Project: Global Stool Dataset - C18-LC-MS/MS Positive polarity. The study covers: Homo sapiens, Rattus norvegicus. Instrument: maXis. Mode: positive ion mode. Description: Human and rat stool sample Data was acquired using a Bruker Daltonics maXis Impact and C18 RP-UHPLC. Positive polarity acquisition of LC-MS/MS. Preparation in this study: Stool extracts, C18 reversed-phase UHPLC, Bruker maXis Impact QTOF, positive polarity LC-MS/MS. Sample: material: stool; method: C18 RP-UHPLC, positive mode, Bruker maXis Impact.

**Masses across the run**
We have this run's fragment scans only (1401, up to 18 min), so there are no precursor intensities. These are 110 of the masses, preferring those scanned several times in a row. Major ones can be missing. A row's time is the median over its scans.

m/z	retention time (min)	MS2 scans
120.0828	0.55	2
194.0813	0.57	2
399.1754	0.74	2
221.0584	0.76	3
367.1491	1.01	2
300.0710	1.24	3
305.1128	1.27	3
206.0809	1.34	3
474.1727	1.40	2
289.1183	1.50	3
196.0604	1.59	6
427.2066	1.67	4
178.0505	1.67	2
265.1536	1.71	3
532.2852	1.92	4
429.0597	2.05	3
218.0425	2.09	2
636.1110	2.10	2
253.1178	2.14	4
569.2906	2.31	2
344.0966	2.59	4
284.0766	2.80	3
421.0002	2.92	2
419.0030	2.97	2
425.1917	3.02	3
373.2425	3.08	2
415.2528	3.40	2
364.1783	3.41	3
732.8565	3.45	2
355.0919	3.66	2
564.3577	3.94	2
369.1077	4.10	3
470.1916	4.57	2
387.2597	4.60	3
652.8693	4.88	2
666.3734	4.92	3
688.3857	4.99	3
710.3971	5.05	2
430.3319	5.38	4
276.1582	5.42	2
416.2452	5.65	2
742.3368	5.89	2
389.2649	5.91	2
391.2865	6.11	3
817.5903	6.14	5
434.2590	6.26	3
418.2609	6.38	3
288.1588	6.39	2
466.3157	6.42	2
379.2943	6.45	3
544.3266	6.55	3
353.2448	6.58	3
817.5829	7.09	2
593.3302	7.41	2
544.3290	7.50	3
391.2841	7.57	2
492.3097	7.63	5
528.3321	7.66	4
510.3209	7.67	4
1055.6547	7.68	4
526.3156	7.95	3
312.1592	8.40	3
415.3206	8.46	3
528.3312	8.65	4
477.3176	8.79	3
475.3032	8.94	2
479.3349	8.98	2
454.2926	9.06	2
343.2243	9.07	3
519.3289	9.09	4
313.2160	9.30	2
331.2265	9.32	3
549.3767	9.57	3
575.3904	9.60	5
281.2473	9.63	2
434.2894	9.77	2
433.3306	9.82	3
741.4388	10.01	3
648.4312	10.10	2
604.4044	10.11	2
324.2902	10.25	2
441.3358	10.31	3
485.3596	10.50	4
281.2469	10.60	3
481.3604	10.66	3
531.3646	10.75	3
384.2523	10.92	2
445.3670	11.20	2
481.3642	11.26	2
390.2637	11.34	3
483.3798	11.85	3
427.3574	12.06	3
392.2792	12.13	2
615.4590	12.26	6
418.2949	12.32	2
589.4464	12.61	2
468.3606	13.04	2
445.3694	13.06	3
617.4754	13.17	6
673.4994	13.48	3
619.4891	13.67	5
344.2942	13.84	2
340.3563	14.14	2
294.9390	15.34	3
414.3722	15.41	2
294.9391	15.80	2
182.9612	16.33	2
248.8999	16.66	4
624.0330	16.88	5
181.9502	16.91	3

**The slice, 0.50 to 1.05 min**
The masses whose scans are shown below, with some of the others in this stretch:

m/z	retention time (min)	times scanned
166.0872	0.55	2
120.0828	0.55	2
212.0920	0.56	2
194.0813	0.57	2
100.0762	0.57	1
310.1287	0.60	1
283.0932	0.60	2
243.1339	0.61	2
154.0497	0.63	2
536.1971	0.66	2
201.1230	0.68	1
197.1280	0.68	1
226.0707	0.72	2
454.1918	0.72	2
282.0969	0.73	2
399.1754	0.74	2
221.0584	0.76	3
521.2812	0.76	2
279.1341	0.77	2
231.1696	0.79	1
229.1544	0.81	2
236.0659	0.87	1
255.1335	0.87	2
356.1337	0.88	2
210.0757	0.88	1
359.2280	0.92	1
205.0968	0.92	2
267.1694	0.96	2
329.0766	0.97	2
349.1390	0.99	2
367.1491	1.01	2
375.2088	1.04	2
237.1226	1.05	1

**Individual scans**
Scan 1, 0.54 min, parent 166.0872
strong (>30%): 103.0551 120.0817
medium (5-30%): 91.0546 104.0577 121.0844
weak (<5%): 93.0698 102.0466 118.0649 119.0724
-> Phenylalanine, NC(Cc1ccccc1)C(=O)O; C9H11NO2, [M+H]+. No standard was run. Class: Carboxylic acids and derivatives.
Chance of each structure for C9H11NO2 [M+H]+:
- 93% Phenylalanine, NC(Cc1ccccc1)C(=O)O
- 7% other
Assigned peaks:
- 91.0546 C7H7+ benzyl/tropylium
- 103.0551 C8H7+ loss of CH5NO2
- 120.0817 C8H10N+ phenylalanine immonium

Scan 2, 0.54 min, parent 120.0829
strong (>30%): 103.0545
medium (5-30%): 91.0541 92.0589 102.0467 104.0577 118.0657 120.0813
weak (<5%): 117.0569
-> Composition C8H10N+; not identified further.
Assigned peaks:
- 91.0541 C7H7+ loss of CH3N
- 103.0545 C8H7+ loss of NH3
- 120.0813 precursor

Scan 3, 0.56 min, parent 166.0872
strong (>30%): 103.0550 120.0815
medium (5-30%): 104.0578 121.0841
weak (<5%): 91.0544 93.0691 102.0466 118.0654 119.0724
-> Phenylalanine, NC(Cc1ccccc1)C(=O)O; C9H11NO2, [M+H]+. No standard was run. Class: Carboxylic acids and derivatives.
Chance of each structure for C9H11NO2 [M+H]+:
- 92% Phenylalanine, NC(Cc1ccccc1)C(=O)O
- 8% other
Assigned peaks:
- 91.0544 C7H7+ benzyl/tropylium
- 103.0550 C8H7+ loss of CH5NO2
- 120.0815 C8H10N+ phenylalanine immonium

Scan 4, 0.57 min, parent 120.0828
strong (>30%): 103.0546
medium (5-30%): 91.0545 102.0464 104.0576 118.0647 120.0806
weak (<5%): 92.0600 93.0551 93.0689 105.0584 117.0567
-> Composition C8H10N+; not identified further.
Assigned peaks:
- 91.0545 C7H7+ loss of CH3N
- 103.0546 C8H7+ loss of NH3
- 120.0806 precursor

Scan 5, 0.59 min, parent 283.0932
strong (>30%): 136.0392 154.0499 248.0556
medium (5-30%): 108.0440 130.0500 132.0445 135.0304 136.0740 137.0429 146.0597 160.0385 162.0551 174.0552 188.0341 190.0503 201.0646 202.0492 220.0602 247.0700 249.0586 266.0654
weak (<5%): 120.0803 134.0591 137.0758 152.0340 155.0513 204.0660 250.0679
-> Ion C12H15N2O6+, likely [M+H]+ of C12H14N2O6; structure open. Class: Carboxylic acids and derivatives.
Assigned peaks:
- 108.0440 C6H6NO+
- 120.0803 C8H10N+
- 130.0500 C5H8NO3+
- 132.0445 C8H6NO+
- 134.0591 C8H8NO+
- 136.0392 C7H6NO2+
- 136.0740 C8H10NO+
- 146.0597 C9H8NO+
- 152.0340 C7H6NO3+
- 154.0499 C7H8NO3+
- 160.0385 C9H6NO2+
- 162.0551 C9H8NO2+
- 174.0552 C10H8NO2+
- 188.0341 C10H6NO3+
- 190.0503 C10H8NO3+ loss of C2H7NO3
- 201.0646 C11H9N2O2+
- 202.0492 C11H8NO3+
- 220.0602 C11H10NO4+ loss of CH5NO2
- 247.0700 C12H11N2O4+ loss of 2 H2O
- 248.0556 C12H10NO5+ loss of H2O + NH3
- 266.0654 C12H12NO6+ loss of NH3

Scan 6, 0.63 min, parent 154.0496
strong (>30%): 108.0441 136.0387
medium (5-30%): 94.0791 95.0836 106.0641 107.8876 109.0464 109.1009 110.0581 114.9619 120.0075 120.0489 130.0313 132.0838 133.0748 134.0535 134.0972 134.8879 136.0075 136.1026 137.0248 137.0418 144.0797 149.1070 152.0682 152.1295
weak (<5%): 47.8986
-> Ion C7H8NO3+, likely [M+H]+ of C7H7NO3; structure open.
Chance of each structure for C7H7NO3 [M+H]+:
- 7% 3-Hydroxyanthranilic acid, Nc1c(O)cccc1C(=O)O
- 3% O=C1C=CC(CO)=CC1=NO
- 90% other
Assigned peaks:
- 108.0441 C6H6NO+ loss of CH2O2
- 136.0387 C7H6NO2+ loss of H2O

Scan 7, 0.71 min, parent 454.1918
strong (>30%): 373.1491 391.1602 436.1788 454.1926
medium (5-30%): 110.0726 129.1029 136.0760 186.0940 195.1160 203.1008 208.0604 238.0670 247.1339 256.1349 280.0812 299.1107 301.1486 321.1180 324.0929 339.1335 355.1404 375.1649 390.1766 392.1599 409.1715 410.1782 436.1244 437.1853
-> Neutral losses: H2O to 436.1788, CH3NO to 409.1715, CH2O2 + H2O to 390.1766. Small ions: 129.1029 C6H13N2O+.

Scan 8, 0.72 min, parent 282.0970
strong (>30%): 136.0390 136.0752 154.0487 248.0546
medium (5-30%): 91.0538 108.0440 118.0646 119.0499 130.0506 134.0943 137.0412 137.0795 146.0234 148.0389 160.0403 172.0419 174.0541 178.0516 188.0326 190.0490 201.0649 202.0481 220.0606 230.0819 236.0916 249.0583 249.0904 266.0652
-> Ion C13H16NO6+, likely [M+H]+ of C13H15NO6; structure open.
Assigned peaks:
- 91.0538 C7H7+
- 108.0440 C6H6NO+
- 118.0646 C8H8N+
- 119.0499 C8H7O+
- 130.0506 C5H8NO3+
- 136.0390 C7H6NO2+
- 136.0752 C8H10NO+
- 148.0389 C8H6NO2+
- 154.0487 C7H8NO3+
- 160.0403 C9H6NO2+
- 174.0541 C10H8NO2+
- 188.0326 C10H6NO3+
- 190.0490 C10H8NO3+ loss of C3H8O3
- 202.0481 C11H8NO3+
- 220.0606 C11H10NO4+ loss of C2H6O2
- 236.0916 C12H14NO4+ loss of CH2O2
- 248.0546 C12H10NO5+
- 266.0652 C12H12NO6+ loss of CH4

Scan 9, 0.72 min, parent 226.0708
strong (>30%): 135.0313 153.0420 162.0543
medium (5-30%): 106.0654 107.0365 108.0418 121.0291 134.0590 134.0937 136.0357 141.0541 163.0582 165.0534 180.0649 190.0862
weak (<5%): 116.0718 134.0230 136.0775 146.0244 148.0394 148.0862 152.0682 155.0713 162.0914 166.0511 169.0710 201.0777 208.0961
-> Composition C10H12NO5+; not identified further. Class: Carboxylic acids and derivatives.
Assigned peaks:
- 106.0654 C7H8N+
- 121.0291 C7H5O2+
- 134.0590 C8H8NO+ loss of C2H4O4
- 141.0541 C7H9O3+ loss of C3H3NO2
- 148.0394 C8H6NO2+ loss of C2H6O3
- 162.0543 C9H8NO2+ loss of CH2O2 + H2O
- 165.0534 C9H9O3+ loss of CH3NO2
- 180.0649 C9H10NO3+ loss of CH2O2

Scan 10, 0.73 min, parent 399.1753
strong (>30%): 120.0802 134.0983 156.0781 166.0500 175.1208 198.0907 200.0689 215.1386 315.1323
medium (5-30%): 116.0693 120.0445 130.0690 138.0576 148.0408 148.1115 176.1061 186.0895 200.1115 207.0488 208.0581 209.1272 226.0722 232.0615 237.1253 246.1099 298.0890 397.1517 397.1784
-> Best ion formula, uncertain: C16H28N2NaO8+. Another ion of the same compound would help confirm this.
Assigned peaks:
- 116.0693 C5H10NO2+
- 120.0445 C7H6NO+
- 120.0802 C8H10N+
- 148.1115 C10H14N+
- 156.0781 C9H11NNa+
- 166.0500 C8H8NO3+
- 175.1208 C9H16N2Na+
- 176.1061 C11H14NO+
- 198.0907 C13H12NO+
- 226.0722 C10H12NO5+

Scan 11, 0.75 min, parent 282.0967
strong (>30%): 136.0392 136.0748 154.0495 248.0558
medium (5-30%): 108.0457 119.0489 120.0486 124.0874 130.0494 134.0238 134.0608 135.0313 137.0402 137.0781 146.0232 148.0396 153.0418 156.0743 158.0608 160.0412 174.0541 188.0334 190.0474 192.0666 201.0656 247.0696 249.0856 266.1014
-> Ion C13H16NO6+, likely [M+H]+ of C13H15NO6; structure open.
Assigned peaks:
- 119.0489 C8H7O+
- 130.0494 C5H8NO3+
- 134.0238 C7H4NO2+
- 134.0608 C8H8NO+
- 136.0392 C7H6NO2+
- 136.0748 C8H10NO+
- 148.0396 C8H6NO2+
- 154.0495 C7H8NO3+
- 158.0608 C10H8NO+
- 174.0541 C10H8NO2+
- 188.0334 C10H6NO3+
- 192.0666 C10H10NO3+ loss of C3H6O3
- 248.0558 C12H10NO5+

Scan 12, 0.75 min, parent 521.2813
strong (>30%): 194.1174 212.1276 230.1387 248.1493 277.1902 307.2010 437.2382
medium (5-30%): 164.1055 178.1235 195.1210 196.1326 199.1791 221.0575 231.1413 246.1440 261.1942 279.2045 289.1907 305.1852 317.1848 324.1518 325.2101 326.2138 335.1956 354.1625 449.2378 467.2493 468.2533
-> Ion C22H41N4O10+, likely [M+H]+ of C22H40N4O10; structure open. Class: Carboxylic acids and derivatives.
Assigned peaks:
- 164.1055 C10H14NO+
- 178.1235 C11H16NO+
- 194.1174 C11H16NO2+
- 196.1326 C11H18NO2+
- 199.1791 C11H23N2O+
- 212.1276 C11H18NO3+
- 230.1387 C11H20NO4+
- 246.1440 C10H20N3O4+
- 248.1493 C11H22NO5+
- 261.1942 C16H25N2O+
- 277.1902 C16H25N2O2+
- 279.2045 C16H27N2O2+
- 307.2010 C17H27N2O3+
- 467.2493 C22H35N4O7+ loss of 3 H2O

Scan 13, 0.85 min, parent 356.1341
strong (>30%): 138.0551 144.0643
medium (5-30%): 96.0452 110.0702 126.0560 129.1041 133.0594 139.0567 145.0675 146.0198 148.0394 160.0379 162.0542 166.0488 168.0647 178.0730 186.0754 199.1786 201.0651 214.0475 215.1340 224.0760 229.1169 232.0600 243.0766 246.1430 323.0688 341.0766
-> Best ion formula, uncertain: C16H22NO8+.
Chance of each structure for C16H21NO8 [M+H]+:
- 22% COc1cc(C=O)ccc1OC1OC(CO)C(O)C(O)C1NC(C)=O
- 14% COC(=O)c1ccccc1OC1OC(CO)C(O)C(O)C1NC(C)=O
- 6% COC(=O)c1ccc(OC2OC(CO)C(O)C(O)C2NC(C)=O)cc1
- 3% COC(=O)c1cccc(OC2OC(CO)C(O)C(O)C2NC(C)=O)c1
- 55% other
Assigned peaks:
- 96.0452 C5H6NO+
- 126.0560 C6H8NO2+
- 138.0551 C7H8NO2+
- 144.0643 C6H10NO3+
- 148.0394 C8H6NO2+
- 160.0379 C9H6NO2+
- 162.0542 C9H8NO2+
- 166.0488 C8H8NO3+
- 168.0647 C8H10NO3+
- 186.0754 C8H12NO4+
- 224.0760 C7H14NO7+

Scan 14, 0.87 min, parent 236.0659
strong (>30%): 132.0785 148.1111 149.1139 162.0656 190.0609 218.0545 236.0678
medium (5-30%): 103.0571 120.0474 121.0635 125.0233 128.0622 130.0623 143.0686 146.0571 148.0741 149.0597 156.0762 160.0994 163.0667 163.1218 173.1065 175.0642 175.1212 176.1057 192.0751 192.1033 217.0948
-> Best ion formula, uncertain: C10H10N3O4+.

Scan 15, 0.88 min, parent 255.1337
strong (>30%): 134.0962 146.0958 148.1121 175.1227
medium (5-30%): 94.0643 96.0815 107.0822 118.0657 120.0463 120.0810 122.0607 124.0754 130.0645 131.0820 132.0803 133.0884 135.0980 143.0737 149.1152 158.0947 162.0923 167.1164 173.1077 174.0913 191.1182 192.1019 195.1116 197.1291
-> Ion C12H19N2O4+, likely [M+H]+ of C12H18N2O4; structure open.
Assigned peaks:
- 94.0643 C6H8N+
- 96.0815 C6H10N+
- 107.0822 C3H11N2O2+
- 118.0657 C8H8N+
- 120.0810 C8H10N+
- 122.0607 C7H8NO+
- 124.0754 C7H10NO+
- 130.0645 C9H8N+
- 131.0820 C5H11N2O2+
- 132.0803 C9H10N+
- 134.0962 C9H12N+
- 146.0958 C10H12N+
- 148.1121 C10H14N+
- 158.0947 C11H12N+
- 162.0923 C10H12NO+ loss of C2H7NO3
- 167.1164 C9H15N2O+ loss of C3H4O3
- 173.1077 C11H13N2+
- 174.0913 C11H12NO+
- 175.1227 C11H15N2+ loss of CH4O4
- 191.1182 C11H15N2O+ loss of CH2O2 + H2O
- 192.1019 C11H14NO2+ loss of CH5NO2
- 195.1116 C10H15N2O2+ loss of C2H4O2
- 197.1291 C10H17N2O2+ loss of C2H2O2

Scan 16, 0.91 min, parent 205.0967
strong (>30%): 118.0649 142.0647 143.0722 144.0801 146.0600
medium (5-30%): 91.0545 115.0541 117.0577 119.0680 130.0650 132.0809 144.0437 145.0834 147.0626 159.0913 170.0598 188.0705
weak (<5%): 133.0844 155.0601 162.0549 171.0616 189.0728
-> [M+H]+, C11H12N2O2, c1cccc2[nH]cc(CC(N)C(=O)O)c12, Tryptophan [level 2]. (Organoheterocyclic compounds > Indoles and derivatives).
Assigned peaks:
- 91.0545 C7H7+
- 115.0541 C9H7+ loss of C2H6N2O2
- 118.0649 C8H8N+ from *c1c[nH]c2ccccc12
- 130.0650 C9H8N+ indolylmethyl (quinolinium)
- 132.0809 C9H10N+ from *Cc1c[nH]c2ccccc12
- 142.0647 C10H8N+ loss of CH5NO2
- 144.0801 C10H10N+ loss of CH3NO2
- 146.0600 C9H8NO+ loss of C2H5NO
- 159.0913 C10H11N2+ tryptophan immonium
- 170.0598 C11H8NO+ loss of H2O + NH3
- 188.0705 C11H10NO2+ loss of NH3

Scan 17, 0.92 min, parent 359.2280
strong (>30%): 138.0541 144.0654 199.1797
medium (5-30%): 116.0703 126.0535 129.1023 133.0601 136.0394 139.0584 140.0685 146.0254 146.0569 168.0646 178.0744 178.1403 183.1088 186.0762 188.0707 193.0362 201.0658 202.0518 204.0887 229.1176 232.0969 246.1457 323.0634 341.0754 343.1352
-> Best ion formula, uncertain: C16H31N4O5+. The call may need more than this one scan.
Chance of each structure for C16H30N4O5 [M+H]+:
- 10% CC(=O)NCCCCC(NC(C)=O)C(=O)NCCCCC(N)C(=O)O (in silico)
- 4% CC(=O)NCCCCC(NC(C)=O)C(=O)NC(CCCCN)C(=O)O (in silico)
- 86% other
Assigned peaks:
- 116.0703 C5H10NO2+
- 129.1023 C6H13N2O+
- 133.0601 C4H9N2O3+
- 136.0394 C7H6NO2+
- 138.0541 C7H8NO2+
- 144.0654 C6H10NO3+
- 168.0646 C8H10NO3+
- 183.1088 C4H15N4O4+
- 186.0762 C8H12NO4+
- 188.0707 C11H10NO2+
- 199.1797 C11H23N2O+
- 229.1176 C10H17N2O4+

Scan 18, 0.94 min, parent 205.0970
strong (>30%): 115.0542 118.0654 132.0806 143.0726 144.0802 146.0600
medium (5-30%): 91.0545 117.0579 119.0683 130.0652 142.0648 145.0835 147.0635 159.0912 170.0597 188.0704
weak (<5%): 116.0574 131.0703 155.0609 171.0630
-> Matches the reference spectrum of Tryptophan. Formula C11H12N2O2, ion [M+H]+, structure NC(Cc1c[nH]c2ccccc12)C(=O)O. Belongs to Organoheterocyclic compounds / Indoles and derivatives.
Assigned peaks:
- 91.0545 C7H7+
- 115.0542 C9H7+ loss of C2H6N2O2
- 118.0654 C8H8N+ from *c1c[nH]c2ccccc12
- 130.0652 C9H8N+ indolylmethyl (quinolinium)
- 132.0806 C9H10N+ from *Cc1c[nH]c2ccccc12
- 142.0648 C10H8N+ loss of CH5NO2
- 144.0802 C10H10N+ loss of CH3NO2
- 146.0600 C9H8NO+ loss of C2H5NO
- 159.0912 C10H11N2+ tryptophan immonium
- 170.0597 C11H8NO+ loss of H2O + NH3
- 188.0704 C11H10NO2+ loss of NH3

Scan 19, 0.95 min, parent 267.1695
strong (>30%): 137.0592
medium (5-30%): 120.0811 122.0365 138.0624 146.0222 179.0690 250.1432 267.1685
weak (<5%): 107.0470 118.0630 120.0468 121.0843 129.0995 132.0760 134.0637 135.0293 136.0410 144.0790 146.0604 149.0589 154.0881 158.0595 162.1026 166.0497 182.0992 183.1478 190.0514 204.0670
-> Ion C14H23N2O3+, likely [M+H]+ of C14H22N2O3; structure open.
Assigned peaks:
- 120.0811 C8H10N+
- 137.0592 C8H9O2+
- 179.0690 C10H11O3+ loss of C4H12N2
- 250.1432 C14H20NO3+ loss of NH3
- 267.1685 precursor

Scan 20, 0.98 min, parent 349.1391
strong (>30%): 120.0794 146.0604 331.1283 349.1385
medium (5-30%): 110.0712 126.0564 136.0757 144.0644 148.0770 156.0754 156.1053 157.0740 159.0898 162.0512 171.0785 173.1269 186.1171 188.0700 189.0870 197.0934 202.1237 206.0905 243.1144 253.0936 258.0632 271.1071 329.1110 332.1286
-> Best ion formula, uncertain: C17H21N2O6+. Another ion of the same compound would help confirm this.
Assigned peaks:
- 120.0794 C8H10N+
- 136.0757 C8H10NO+
- 144.0644 C6H10NO3+
- 146.0604 C9H8NO+
- 159.0898 C10H11N2+
- 171.0785 C12H11O+
- 188.0700 C11H10NO2+
- 189.0870 C7H13N2O4+
- 202.1237 C13H16NO+
- 271.1071 C15H15N2O3+ loss of C2H6O3
- 331.1283 C17H19N2O5+ loss of H2O
- 349.1385 precursor

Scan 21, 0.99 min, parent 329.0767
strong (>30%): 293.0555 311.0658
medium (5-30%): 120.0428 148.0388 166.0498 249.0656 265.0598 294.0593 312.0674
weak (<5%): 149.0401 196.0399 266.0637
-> Ion C16H13N2O6+, likely [M+H]+ of C16H12N2O6; structure open.
Chance of each structure for C16H12N2O6 [M+H]+:
- 23% O=C(O)c1cccc(N=CC=Nc2cccc(C(=O)O)c2O)c1O
- 4% 2-[[2-(2-carboxyanilino)-2-oxoacetyl]amino]benzoic acid, O=C(Nc1ccccc1C(=O)O)C(=O)Nc1ccccc1C(=O)O
- 4% O=C(O)c1ccc(N=CC=Nc2ccc(C(=O)O)c(O)c2)cc1O
- 69% other
Assigned peaks:
- 120.0428 C7H6NO+
- 148.0388 C8H6NO2+
- 166.0498 C8H8NO3+
- 249.0656 C15H9N2O2+ loss of CH4O4
- 265.0598 C15H9N2O3+ loss of CH2O2 + H2O
- 293.0555 C16H9N2O4+ loss of 2 H2O
- 311.0658 C16H11N2O5+ loss of H2O

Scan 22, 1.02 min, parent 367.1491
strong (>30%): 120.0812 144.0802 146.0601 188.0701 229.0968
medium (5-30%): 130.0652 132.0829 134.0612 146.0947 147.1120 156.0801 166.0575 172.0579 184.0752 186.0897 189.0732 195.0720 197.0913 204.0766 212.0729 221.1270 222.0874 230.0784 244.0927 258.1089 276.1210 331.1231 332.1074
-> [M+H]+ of C17H22N2O7; best candidate, uncertain: 1-beta-D-Glucopyranosyl-L-tryptophan, NC(Cc1cn(C2OC(CO)C(O)C(O)C2O)c2ccccc12)C(=O)O.
Chance of each structure for C17H22N2O7 [M+H]+:
- 51% 1-beta-D-Glucopyranosyl-L-tryptophan, NC(Cc1cn(C2OC(CO)C(O)C(O)C2O)c2ccccc12)C(=O)O
- 49% other
Assigned peaks:
- 120.0812 C8H10N+
- 130.0652 C9H8N+
- 144.0802 C10H10N+
- 146.0601 C9H8NO+
- 146.0947 C10H12N+
- 147.1120 C6H15N2O2+
- 156.0801 C11H10N+
- 184.0752 C12H10NO+
- 186.0897 C12H12NO+
- 188.0701 C11H10NO2+
- 197.0913 C9H13N2O3+
- 221.1270 C12H17N2O2+
- 229.0968 C13H13N2O2+
- 276.1210 C15H18NO4+ loss of C2H5NO3

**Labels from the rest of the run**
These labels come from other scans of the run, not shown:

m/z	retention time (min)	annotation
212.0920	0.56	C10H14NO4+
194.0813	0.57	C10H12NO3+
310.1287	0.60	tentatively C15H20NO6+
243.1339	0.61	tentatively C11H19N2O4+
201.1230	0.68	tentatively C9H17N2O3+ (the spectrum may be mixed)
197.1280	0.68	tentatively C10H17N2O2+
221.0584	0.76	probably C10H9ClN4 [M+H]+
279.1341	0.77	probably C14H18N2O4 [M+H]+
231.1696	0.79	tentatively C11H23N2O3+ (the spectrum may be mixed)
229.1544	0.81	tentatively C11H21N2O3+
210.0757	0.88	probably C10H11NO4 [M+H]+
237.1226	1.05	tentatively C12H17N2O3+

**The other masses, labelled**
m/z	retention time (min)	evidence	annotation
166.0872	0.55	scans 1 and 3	Phenylalanine, C9H11NO2 [M+H]+
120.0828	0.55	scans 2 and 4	C8H10N+
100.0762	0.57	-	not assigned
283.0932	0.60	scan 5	probably C12H14N2O6 [M+H]+
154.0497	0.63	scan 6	probably C7H7NO3 [M+H]+
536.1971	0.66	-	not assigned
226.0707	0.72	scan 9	C10H12NO5+
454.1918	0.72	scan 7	not assigned
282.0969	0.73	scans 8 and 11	probably C13H15NO6 [M+H]+
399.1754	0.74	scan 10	tentatively C16H28N2NaO8+
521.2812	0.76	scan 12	probably C22H40N4O10 [M+H]+
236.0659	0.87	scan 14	tentatively C10H10N3O4+
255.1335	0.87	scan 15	probably C12H18N2O4 [M+H]+
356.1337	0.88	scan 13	tentatively C16H22NO8+
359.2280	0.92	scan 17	tentatively C16H31N4O5+
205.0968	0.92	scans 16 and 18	putatively Tryptophan, C11H12N2O2 [M+H]+
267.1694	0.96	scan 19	probably C14H22N2O3 [M+H]+
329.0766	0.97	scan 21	probably C16H12N2O6 [M+H]+
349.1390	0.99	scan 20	tentatively C17H21N2O6+
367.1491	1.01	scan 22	tentatively 1-beta-D-Glucopyranosyl-L-tryptophan, C17H22N2O7 [M+H]+
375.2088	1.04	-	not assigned